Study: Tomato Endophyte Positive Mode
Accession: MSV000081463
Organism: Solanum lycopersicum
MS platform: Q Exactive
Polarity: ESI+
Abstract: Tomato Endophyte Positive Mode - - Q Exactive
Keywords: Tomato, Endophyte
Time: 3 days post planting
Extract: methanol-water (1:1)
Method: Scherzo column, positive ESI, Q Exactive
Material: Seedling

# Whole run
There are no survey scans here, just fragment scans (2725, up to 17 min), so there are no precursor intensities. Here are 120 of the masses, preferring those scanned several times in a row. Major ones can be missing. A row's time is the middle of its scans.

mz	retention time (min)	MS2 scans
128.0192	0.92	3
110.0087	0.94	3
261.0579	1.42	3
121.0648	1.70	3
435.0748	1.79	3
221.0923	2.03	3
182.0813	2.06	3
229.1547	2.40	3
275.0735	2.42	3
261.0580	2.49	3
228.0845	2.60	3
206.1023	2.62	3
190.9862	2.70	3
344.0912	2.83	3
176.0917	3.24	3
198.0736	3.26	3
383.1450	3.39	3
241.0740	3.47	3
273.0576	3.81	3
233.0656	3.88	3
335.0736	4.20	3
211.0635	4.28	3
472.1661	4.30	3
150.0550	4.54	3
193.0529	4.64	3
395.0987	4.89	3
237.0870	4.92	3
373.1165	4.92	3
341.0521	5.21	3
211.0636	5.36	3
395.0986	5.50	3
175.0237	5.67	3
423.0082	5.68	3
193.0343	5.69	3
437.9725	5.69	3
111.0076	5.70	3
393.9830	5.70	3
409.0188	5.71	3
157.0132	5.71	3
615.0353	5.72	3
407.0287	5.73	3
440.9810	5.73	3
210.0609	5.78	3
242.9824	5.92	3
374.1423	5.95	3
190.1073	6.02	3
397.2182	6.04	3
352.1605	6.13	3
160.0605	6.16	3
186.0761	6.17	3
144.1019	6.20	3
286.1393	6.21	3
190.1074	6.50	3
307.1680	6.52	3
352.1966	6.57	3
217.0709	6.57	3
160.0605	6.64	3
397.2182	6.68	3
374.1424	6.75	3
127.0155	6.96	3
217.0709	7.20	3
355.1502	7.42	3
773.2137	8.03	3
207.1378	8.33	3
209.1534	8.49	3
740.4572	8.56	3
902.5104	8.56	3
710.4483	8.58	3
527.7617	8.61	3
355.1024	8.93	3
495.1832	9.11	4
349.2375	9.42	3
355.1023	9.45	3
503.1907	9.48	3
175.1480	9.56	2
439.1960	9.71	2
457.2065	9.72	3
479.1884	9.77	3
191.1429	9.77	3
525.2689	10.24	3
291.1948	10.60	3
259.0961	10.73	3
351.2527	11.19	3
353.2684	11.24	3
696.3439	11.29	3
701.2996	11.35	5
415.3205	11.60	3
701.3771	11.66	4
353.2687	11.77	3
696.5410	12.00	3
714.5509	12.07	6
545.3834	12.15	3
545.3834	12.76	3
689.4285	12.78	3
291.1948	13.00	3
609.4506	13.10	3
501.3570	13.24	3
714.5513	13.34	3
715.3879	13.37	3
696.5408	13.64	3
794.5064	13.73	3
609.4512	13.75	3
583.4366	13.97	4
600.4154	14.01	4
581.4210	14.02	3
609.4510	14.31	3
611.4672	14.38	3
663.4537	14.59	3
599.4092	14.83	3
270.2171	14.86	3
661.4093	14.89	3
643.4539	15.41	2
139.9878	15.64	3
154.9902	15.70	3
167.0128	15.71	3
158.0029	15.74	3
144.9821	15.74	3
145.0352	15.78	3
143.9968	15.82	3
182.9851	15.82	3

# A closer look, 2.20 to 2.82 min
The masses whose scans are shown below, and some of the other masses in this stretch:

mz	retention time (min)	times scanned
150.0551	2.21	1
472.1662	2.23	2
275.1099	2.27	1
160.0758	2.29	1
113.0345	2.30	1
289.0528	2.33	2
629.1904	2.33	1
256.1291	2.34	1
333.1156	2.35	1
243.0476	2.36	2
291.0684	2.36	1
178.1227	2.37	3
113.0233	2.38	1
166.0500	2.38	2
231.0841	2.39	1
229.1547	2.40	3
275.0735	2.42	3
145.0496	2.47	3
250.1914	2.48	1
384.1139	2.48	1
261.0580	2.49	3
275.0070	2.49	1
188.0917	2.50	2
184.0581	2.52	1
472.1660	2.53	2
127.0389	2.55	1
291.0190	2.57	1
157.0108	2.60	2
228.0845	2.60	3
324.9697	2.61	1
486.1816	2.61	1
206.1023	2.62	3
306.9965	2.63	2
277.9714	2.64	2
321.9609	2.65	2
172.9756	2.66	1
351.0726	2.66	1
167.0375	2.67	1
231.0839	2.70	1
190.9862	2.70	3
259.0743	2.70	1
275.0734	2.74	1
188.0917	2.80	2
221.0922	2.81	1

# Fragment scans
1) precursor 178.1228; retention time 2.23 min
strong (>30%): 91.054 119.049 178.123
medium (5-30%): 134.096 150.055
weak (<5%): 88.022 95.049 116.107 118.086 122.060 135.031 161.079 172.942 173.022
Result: The ion is C11H16NO+. (p = 1.00).
Peak assignments: 178.123: precursor; 134.096: C9H12N+ (loss of C2H4O); 119.049: C8H7O+ (loss of C3H9N); 91.054: C7H7+ (loss of C4H9NO)
Structure candidates for C11H16NO [M]+, most likely first: [(E)-2-(4-hydroxyphenyl)ethenyl]-trimethylazanium, C[N+](C)(C)C=Cc1ccc(O)cc1: 0.12; trimethyl(phenacyl)azanium, C[N+](C)(C)CC(=O)c1ccccc1: 0.10; trimethyl-(4-methylbenzoyl)azanium, Cc1ccc(C(=O)[N+](C)(C)C)cc1: 0.06; (2-formylphenyl)methyl-trimethylazanium, C[N+](C)(C)Cc1ccccc1C=O: 0.05; something else: 0.67

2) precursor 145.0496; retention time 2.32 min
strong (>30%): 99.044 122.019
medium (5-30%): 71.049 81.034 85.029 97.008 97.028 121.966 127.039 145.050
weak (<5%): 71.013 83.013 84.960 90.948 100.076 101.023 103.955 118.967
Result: The ion is C6H9O4+. (p = 1.00).
Peak assignments: 145.050: precursor; 127.039: C6H7O3+ (loss of H2O); 99.044: C5H7O2+ (loss of CH2O2); 97.028: C5H5O2+ (loss of CH4O2); 85.029: C4H5O2+ (loss of C2H4O2); 81.034: C5H5O+ (loss of CH2O2 + H2O); 71.049: C4H7O+ (loss of C2H2O3)

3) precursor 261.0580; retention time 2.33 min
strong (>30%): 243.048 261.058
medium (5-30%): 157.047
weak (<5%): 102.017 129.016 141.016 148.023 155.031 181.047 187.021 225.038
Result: Ion C8H14NaO8+, likely [M+Na]+ of C8H14O8; structure open. (p = 0.99).
Peak assignments: 261.058: precursor; 243.048: C8H12NaO7+ (loss of H2O); 157.047: C5H10NaO4+; 155.031: C5H8NaO4+
Structure candidates for C8H14O8 [M+Na]+, most likely first: 3-Deoxy-manno-oct-2-ulosonic acid, O=C(O)C1(O)CC(O)C(O)C(C(O)CO)O1: 0.29; O=C(O)C1(O)CC(O)C(C(O)C(O)CO)O1: 0.04; CC(O)C(O)C(O)C(O)C(O)C(=O)C(=O)O (in silico): 0.03; something else: 0.64

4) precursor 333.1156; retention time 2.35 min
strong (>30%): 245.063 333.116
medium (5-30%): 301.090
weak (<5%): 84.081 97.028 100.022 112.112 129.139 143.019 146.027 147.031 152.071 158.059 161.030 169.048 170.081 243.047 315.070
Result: Ion C12H22NaO9+, likely [M+Na]+ of C12H22O9; structure open. (p = 0.82).
Peak assignments: 333.116: precursor; 301.090: C11H18NaO8+ (loss of CH4O); 245.063: C8H14NaO7+ (loss of C4H8O2); 243.047: C8H12NaO7+ (loss of C4H10O2)

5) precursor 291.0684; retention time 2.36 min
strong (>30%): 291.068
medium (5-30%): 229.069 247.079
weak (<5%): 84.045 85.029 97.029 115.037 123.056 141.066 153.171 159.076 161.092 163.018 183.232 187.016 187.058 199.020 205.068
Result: Ion C9H16NaO9+, likely [M+Na]+ of C9H16O9; structure open. (p = 0.96).
Peak assignments: 291.068: precursor; 247.079: C8H16NaO7+ (loss of CO2); 229.069: C8H14NaO6+ (loss of CH2O3); 205.068: C6H14NaO6+ (loss of C3H2O3); 187.058: C6H12NaO5+; 115.037: C3H8NaO3+; 97.029: C5H5O2+; 85.029: C4H5O2+
Structure candidates for C9H16O9 [M+Na]+, most likely first: O=C(O)CC(=O)OCC(O)C(O)C(O)C(O)CO (in silico): 0.14; deamino-beta-neuraminic acid, O=C(O)C1(O)CC(O)C(O)C(C(O)C(O)CO)O1: 0.06; something else: 0.80

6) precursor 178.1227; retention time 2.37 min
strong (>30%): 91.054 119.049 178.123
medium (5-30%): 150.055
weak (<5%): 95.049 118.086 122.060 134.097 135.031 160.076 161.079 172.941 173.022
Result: The ion is C11H16NO+. (p = 1.00).
Peak assignments: 178.123: precursor; 134.097: C9H12N+ (loss of C2H4O); 119.049: C8H7O+ (loss of C3H9N); 91.054: C7H7+ (loss of C4H9NO)
Structure candidates for C11H16NO [M]+, most likely first: [(E)-2-(4-hydroxyphenyl)ethenyl]-trimethylazanium, C[N+](C)(C)C=Cc1ccc(O)cc1: 0.12; trimethyl(phenacyl)azanium, C[N+](C)(C)CC(=O)c1ccccc1: 0.10; trimethyl-(4-methylbenzoyl)azanium, Cc1ccc(C(=O)[N+](C)(C)C)cc1: 0.06; (2-formylphenyl)methyl-trimethylazanium, C[N+](C)(C)Cc1ccccc1C=O: 0.05; something else: 0.67

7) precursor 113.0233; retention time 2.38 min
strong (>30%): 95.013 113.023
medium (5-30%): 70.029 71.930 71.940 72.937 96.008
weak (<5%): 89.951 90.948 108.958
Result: [M+H]+ of C5H4O3; a weak lead is 2-Furoic acid, O=C(O)c1ccco1 or something close to it. (p = 0.53). Class: Furans.
Peak assignments: 113.023: precursor; 95.013: C5H3O2+ (loss of H2O)
Structure candidates for C5H4O3 [M+H]+, most likely first: 2-Furoic acid, O=C(O)c1ccco1: 0.42; 3-Furoic acid, O=C(O)c1ccoc1: 0.03; something else: 0.55

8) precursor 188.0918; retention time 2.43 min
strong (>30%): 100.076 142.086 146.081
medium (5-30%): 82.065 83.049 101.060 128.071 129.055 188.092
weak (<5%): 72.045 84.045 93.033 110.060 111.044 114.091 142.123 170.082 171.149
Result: The ion is C8H14NO4+. (p = 1.00).
Peak assignments: 188.092: precursor; 146.081: C6H12NO3+ (loss of C2H2O); 142.086: C7H12NO2+ (loss of CH2O2); 129.055: C6H9O3+ (loss of C2H5NO); 128.071: C6H10NO2+ (loss of C2H4O2); 101.060: C5H9O2+ (loss of C3H5NO2); 100.076: C5H10NO+ (loss of C3H4O3); 83.049: C5H7O+; 82.065: C5H8N+

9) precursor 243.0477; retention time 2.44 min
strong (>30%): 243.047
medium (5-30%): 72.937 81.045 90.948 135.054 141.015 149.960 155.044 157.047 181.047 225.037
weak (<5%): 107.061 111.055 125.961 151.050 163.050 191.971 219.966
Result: Tentative composition C8H12NaO7+.

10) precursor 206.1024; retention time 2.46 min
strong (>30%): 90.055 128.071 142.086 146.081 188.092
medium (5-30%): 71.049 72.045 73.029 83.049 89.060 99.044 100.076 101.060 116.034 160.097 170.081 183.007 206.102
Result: Ion C8H16NO5+, likely [M+H]+ of C8H15NO5; structure open. (p = 0.99).
Peak assignments: 206.102: precursor; 188.092: C8H14NO4+ (loss of H2O); 170.081: C8H12NO3+ (loss of 2 H2O); 160.097: C7H14NO3+ (loss of CH2O2); 146.081: C6H12NO3+ (loss of C2H4O2); 142.086: C7H12NO2+ (loss of CH2O2 + H2O); 128.071: C6H10NO2+ (loss of C2H6O3); 116.034: C4H6NO3+ (loss of C4H10O2); 101.060: C5H9O2+; 100.076: C5H10NO+; 99.044: C5H7O2+; 90.055: C3H8NO2+; 89.060: C4H9O2+; 83.049: C5H7O+; 73.029: C3H5O2+; 72.045: C3H6NO+; 71.049: C4H7O+
Structure candidates for C8H15NO5 [M+H]+, most likely first: 3-[(2,3-dihydroxy-3-methylbutanoyl)amino]propanoic acid, CC(C)(O)C(O)C(=O)NCCC(=O)O: 0.36; something else: 0.64

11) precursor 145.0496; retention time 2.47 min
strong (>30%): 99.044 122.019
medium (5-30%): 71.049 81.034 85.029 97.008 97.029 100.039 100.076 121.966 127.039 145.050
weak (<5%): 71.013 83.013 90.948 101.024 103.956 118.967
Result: The ion is C6H9O4+. (p = 1.00).
Peak assignments: 145.050: precursor; 127.039: C6H7O3+ (loss of H2O); 99.044: C5H7O2+ (loss of CH2O2); 97.029: C5H5O2+ (loss of CH4O2); 85.029: C4H5O2+ (loss of C2H4O2); 81.034: C5H5O+ (loss of CH2O2 + H2O); 71.049: C4H7O+ (loss of C2H2O3)

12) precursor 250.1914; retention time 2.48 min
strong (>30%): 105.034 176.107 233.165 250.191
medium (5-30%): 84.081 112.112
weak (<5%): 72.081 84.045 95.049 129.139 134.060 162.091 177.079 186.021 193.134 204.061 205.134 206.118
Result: [M+H]+ of C14H23N3O, probably N-[4-(3-aminopropylamino)butyl]benzamide, NCCCNCCCCNC(=O)c1ccccc1. (p = 0.75). Class: Benzene and substituted derivatives.
Peak assignments: 250.191: precursor; 233.165: C14H21N2O+ (loss of NH3); 193.134: C11H17N2O+ (piece *NCCCCNC(=O)c1ccccc1); 176.107: C11H14NO+ (piece *CCCCNC(=O)c1ccccc1); 162.091: C10H12NO+ (piece *CCCNC(=O)c1ccccc1); 134.060: C8H8NO+ (piece *CNC(=O)c1ccccc1); 112.112: C7H14N+; 105.034: C7H5O+ benzoyl; 84.081: C5H10N+
Structure candidates for C14H23N3O [M+H]+, most likely first: N-[4-(3-aminopropylamino)butyl]benzamide, NCCCNCCCCNC(=O)c1ccccc1: 0.75; something else: 0.25

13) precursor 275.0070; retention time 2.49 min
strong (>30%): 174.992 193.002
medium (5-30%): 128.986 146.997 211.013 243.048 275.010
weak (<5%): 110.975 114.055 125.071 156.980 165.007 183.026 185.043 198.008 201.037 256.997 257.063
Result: Likely metal adduct ion. (p = 0.89)

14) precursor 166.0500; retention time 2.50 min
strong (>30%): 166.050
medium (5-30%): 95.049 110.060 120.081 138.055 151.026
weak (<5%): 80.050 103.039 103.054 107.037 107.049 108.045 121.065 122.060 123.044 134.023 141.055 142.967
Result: Ion C8H8NO3+, likely [M+H]+ of C8H7NO3; structure open. (p = 0.88).
Peak assignments: 166.050: precursor; 151.026: C7H5NO3+•; 138.055: C7H8NO2+ (loss of CO); 134.023: C7H4NO2+ (loss of CH4O); 123.044: C7H7O2+ (loss of HNCO); 122.060: C7H8NO+ (loss of CO2); 110.060: C6H8NO+ (loss of C2O2); 108.045: C6H6NO+ (loss of C2H2O2); 107.049: C7H7O+ (loss of CHNO2); 95.049: C6H7O+ (loss of C2HNO2); 80.050: C5H6N+ (loss of C3H2O3)
Structure candidates for C8H7NO3 [M+H]+, most likely first: Coixol, COc1ccc2nc(O)oc2c1: 0.46; 5-methoxy-3H-1,3-benzoxazol-2-one, COc1ccc2oc(=O)[nH]c2c1: 0.11; something else: 0.43

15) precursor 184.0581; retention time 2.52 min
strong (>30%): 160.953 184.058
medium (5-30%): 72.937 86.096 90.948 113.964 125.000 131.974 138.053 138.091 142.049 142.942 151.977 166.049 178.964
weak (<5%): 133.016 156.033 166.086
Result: Ion C6H11NNaO4+, likely [M+Na]+ of C6H11NO4; structure open.

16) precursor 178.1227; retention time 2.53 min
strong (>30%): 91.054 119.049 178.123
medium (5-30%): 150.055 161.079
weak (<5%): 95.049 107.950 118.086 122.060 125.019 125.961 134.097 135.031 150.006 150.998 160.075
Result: The ion is C11H16NO+. (p = 1.00).
Peak assignments: 178.123: precursor; 119.049: C8H7O+ (loss of C3H9N); 91.054: C7H7+ (loss of C4H9NO)
Structure candidates for C11H16NO [M]+, most likely first: [(E)-2-(4-hydroxyphenyl)ethenyl]-trimethylazanium, C[N+](C)(C)C=Cc1ccc(O)cc1: 0.12; trimethyl(phenacyl)azanium, C[N+](C)(C)CC(=O)c1ccccc1: 0.10; trimethyl-(4-methylbenzoyl)azanium, Cc1ccc(C(=O)[N+](C)(C)C)cc1: 0.06; (2-formylphenyl)methyl-trimethylazanium, C[N+](C)(C)Cc1ccccc1C=O: 0.05; something else: 0.67

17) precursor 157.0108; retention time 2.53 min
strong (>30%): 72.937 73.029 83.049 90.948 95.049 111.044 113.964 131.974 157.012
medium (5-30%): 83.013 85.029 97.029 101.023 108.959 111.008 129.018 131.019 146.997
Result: Tentative composition C4H6NaO5+. A better scan would help confirm this. Much of the strong signal is not assigned to this ion.

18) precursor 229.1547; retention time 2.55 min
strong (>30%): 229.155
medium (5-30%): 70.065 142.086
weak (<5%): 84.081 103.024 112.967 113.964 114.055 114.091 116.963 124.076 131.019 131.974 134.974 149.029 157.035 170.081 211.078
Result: Tentative composition C11H21N2O3+. A better scan would help confirm this. (p = 0.76).
Peak assignments: 229.155: precursor; 170.081: C8H12NO3+ (loss of C3H9N); 142.086: C7H12NO2+ (loss of C4H9NO); 124.076: C7H10NO+; 114.091: C6H12NO+; 114.055: C5H8NO2+; 84.081: C5H10N+; 70.065: C4H8N+
Structure candidates for C11H20N2O3 [M]+, most likely first: Tmap, CC(C(=O)N1CCCC1C(=O)[O-])[N+](C)(C)C: 0.27; something else: 0.73

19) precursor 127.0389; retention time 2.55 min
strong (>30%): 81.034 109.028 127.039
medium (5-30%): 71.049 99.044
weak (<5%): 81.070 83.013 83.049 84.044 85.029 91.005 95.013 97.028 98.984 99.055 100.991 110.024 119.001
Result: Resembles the [M+H]+ spectrum of 2,5-Dimethylfuran-3(2H)-one (CC1=CC(=O)C(C)O1, m/z 113.0597); the precursor differs by +O -H2. Formula C6H6O3, [M+H]+. The scaffold is a hypothesis.
Peak assignments: 127.039: precursor; 109.028: C6H5O2+ (loss of H2O); 99.044: C5H7O2+ (loss of CO); 85.029: C4H5O2+ (loss of C2H2O); 83.013: C4H3O2+ (loss of C2H4O); 81.034: C5H5O+ (loss of CH2O2); 71.049: C4H7O+ (loss of C2O2)

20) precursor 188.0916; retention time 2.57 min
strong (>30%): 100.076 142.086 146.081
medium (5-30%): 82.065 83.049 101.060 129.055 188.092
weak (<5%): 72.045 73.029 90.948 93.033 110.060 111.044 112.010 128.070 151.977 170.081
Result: The ion is C8H14NO4+. (p = 1.00).
Peak assignments: 188.092: precursor; 146.081: C6H12NO3+ (loss of C2H2O); 142.086: C7H12NO2+ (loss of CH2O2); 129.055: C6H9O3+ (loss of C2H5NO); 101.060: C5H9O2+ (loss of C3H5NO2); 100.076: C5H10NO+ (loss of C3H4O3); 83.049: C5H7O+; 82.065: C5H8N+

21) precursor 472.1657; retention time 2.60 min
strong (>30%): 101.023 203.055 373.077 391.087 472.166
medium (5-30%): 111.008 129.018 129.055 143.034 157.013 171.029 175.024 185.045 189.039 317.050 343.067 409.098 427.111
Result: Ion C17H30NO14+, likely [M+NH4]+ of C17H26O14; structure open. (p = 0.85).
Peak assignments: 472.166: precursor; 409.098: C15H21O13+; 391.087: C15H19O12+; 373.077: C15H17O11+; 343.067: C14H15O10+; 203.055: C8H11O6+; 189.039: C7H9O6+; 185.045: C8H9O5+; 175.024: C6H7O6+; 171.029: C7H7O5+; 157.013: C6H5O5+; 143.034: C6H7O4+; 129.055: C6H9O3+; 129.018: C5H5O4+; 111.008: C5H3O3+; 101.023: C4H5O3+

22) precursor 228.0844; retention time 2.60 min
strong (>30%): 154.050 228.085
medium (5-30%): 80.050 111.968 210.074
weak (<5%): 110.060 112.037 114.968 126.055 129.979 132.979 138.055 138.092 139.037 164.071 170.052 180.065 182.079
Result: Comes out with scan 10, and together they fit one molecule, C8H15NO5, as [M+H]+ there and [M+Na]+ here. That would make the ion C8H15NNaO5+.
Peak assignments: 228.085: precursor; 210.074: C8H13NNaO4+ (loss of H2O); 182.079: C7H13NNaO3+ (loss of CH2O2); 154.050: C7H8NO3+; 139.037: C5H8NaO3+ (loss of C3H7NO2); 138.055: C7H8NO2+; 126.055: C6H8NO2+; 112.037: C3H7NNaO2+; 110.060: C6H8NO+; 80.050: C5H6N+

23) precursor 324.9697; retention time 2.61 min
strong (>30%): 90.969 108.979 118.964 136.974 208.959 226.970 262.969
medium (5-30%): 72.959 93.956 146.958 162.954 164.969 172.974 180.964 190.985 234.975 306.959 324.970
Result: Likely inorganic or metal-containing ion. (p = 0.80)

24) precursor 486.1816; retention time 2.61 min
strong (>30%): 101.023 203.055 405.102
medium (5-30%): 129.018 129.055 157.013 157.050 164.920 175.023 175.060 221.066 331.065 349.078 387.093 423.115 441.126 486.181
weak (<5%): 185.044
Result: Ion C18H32NO14+, likely [M+NH4]+ of C18H28O14; structure open. (p = 0.86).
Peak assignments: 486.181: precursor; 441.126: C16H25O14+ (loss of C2H7N); 423.115: C16H23O13+; 405.102: C16H21O12+; 387.093: C16H19O11+; 221.066: C8H13O7+; 203.055: C8H11O6+; 185.044: C8H9O5+; 175.060: C7H11O5+; 175.023: C6H7O6+; 157.050: C7H9O4+; 157.013: C6H5O5+; 129.055: C6H9O3+; 129.018: C5H5O4+; 101.023: C4H5O3+

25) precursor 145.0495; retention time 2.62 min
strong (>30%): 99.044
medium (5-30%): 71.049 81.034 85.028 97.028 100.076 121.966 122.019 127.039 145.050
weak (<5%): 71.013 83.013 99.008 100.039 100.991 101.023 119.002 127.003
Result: The ion is C6H9O4+. (p = 1.00).
Peak assignments: 145.050: precursor; 127.039: C6H7O3+ (loss of H2O); 99.044: C5H7O2+ (loss of CH2O2); 97.028: C5H5O2+ (loss of CH4O2); 85.028: C4H5O2+ (loss of C2H4O2); 81.034: C5H5O+ (loss of CH2O2 + H2O); 71.049: C4H7O+ (loss of C2H2O3)

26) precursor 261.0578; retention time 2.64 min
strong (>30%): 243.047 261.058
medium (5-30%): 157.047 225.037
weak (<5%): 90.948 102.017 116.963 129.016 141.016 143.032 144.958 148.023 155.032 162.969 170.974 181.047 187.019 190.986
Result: Ion C8H14NaO8+, likely [M+Na]+ of C8H14O8; structure open. (p = 0.97).
Peak assignments: 261.058: precursor; 243.047: C8H12NaO7+ (loss of H2O); 181.047: C7H10NaO4+ (loss of CH4O4); 157.047: C5H10NaO4+; 155.032: C5H8NaO4+
Structure candidates for C8H14O8 [M+Na]+, most likely first: 3-Deoxy-manno-oct-2-ulosonic acid, O=C(O)C1(O)CC(O)C(O)C(C(O)CO)O1: 0.29; O=C(O)C1(O)CC(O)C(C(O)C(O)CO)O1: 0.04; CC(O)C(O)C(O)C(O)C(O)C(=O)C(=O)O (in silico): 0.03; something else: 0.64

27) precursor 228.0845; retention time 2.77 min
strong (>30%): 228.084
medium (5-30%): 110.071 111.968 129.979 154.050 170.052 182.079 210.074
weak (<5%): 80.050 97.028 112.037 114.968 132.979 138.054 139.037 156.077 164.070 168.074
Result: This mass peaks at the same time as that of scan 10, and together they fit one molecule, C8H15NO5, as [M+H]+ there and [M+Na]+ here. The ion is then C8H15NNaO5+.
Peak assignments: 228.084: precursor; 210.074: C8H13NNaO4+ (loss of H2O); 182.079: C7H13NNaO3+ (loss of CH2O2); 154.050: C7H8NO3+; 139.037: C5H8NaO3+ (loss of C3H7NO2); 138.054: C7H8NO2+; 112.037: C3H7NNaO2+; 97.028: C5H5O2+; 80.050: C5H6N+

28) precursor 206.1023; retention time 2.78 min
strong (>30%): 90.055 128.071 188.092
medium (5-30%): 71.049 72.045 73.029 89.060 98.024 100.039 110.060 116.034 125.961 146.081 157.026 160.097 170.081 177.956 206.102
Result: Ion C8H16NO5+, likely [M+H]+ of C8H15NO5; structure open. (p = 0.98). Class: Carboxylic acids and derivatives.
Peak assignments: 206.102: precursor; 188.092: C8H14NO4+ (loss of H2O); 170.081: C8H12NO3+ (loss of 2 H2O); 160.097: C7H14NO3+ (loss of CH2O2); 146.081: C6H12NO3+ (loss of C2H4O2); 128.071: C6H10NO2+ (loss of C2H6O3); 116.034: C4H6NO3+ (loss of C4H10O2); 110.060: C6H8NO+; 100.039: C4H6NO2+; 98.024: C4H4NO2+; 90.055: C3H8NO2+; 89.060: C4H9O2+; 73.029: C3H5O2+; 72.045: C3H6NO+; 71.049: C4H7O+
Structure candidates for C8H15NO5 [M+H]+, most likely first: 3-[(2,3-dihydroxy-3-methylbutanoyl)amino]propanoic acid, CC(C)(O)C(O)C(=O)NCCC(=O)O: 0.06; 3-[(2,4-dihydroxy-3-methylbutanoyl)amino]propanoic acid, CC(CO)C(O)C(=O)NCCC(=O)O: 0.05; something else: 0.89

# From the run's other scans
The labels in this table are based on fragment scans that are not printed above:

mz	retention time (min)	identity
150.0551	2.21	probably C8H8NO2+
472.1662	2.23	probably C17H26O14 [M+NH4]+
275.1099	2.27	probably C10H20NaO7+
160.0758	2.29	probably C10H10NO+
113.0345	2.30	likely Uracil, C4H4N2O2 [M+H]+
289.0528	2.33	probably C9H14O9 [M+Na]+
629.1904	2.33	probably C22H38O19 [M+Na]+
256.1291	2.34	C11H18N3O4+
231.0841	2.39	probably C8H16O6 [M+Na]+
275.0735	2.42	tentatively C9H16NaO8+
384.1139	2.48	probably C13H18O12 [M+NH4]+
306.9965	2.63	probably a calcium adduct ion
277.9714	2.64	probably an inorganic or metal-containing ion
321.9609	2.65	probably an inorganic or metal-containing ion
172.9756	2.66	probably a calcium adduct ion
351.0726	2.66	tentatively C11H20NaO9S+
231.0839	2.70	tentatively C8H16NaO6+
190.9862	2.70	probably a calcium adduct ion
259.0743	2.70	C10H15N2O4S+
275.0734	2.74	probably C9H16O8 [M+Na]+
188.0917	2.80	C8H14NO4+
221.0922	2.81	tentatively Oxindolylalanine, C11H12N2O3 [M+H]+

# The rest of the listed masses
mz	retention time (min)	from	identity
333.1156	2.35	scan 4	probably C12H22O9 [M+Na]+
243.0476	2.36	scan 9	tentatively C8H12NaO7+
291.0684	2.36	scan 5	probably C9H16O9 [M+Na]+
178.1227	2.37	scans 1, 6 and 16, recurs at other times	C11H16NO+ (perhaps background, or a peak's tail)
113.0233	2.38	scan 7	tentatively 2-Furoic acid or an isomer, C5H4O3 [M+H]+
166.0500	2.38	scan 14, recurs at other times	probably C8H7NO3 [M+H]+ (perhaps background, or a peak's tail)
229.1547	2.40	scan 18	tentatively C11H21N2O3+
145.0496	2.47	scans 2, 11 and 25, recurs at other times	C6H9O4+ (perhaps background, or a peak's tail)
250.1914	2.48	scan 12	likely N-[4-(3-aminopropylamino)butyl]benzamide, C14H23N3O [M+H]+
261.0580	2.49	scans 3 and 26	probably C8H14O8 [M+Na]+
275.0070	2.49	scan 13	probably a metal adduct ion
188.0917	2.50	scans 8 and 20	C8H14NO4+
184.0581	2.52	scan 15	probably C6H11NO4 [M+Na]+
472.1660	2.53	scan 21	probably C17H26O14 [M+NH4]+
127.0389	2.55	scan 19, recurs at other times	probably C6H6O3 [M+H]+ (perhaps background, or a peak's tail)
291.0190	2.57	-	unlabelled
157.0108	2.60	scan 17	tentatively C4H6NaO5+ (the spectrum may be mixed)
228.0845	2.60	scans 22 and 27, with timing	probably [M+Na]+ of the molecule that gives 206.1023 (C8H15NO5)
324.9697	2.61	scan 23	probably an inorganic or metal-containing ion
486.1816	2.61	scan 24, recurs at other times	probably C18H28O14 [M+NH4]+ (perhaps background, or a peak's tail)
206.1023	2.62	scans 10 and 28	probably C8H15NO5 [M+H]+
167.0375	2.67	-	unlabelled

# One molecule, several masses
- At 2.62 min, 2 masses probably come from one molecule, C8H15NO5: 206.1023 [M+H]+ and 228.0845 [M+Na]+.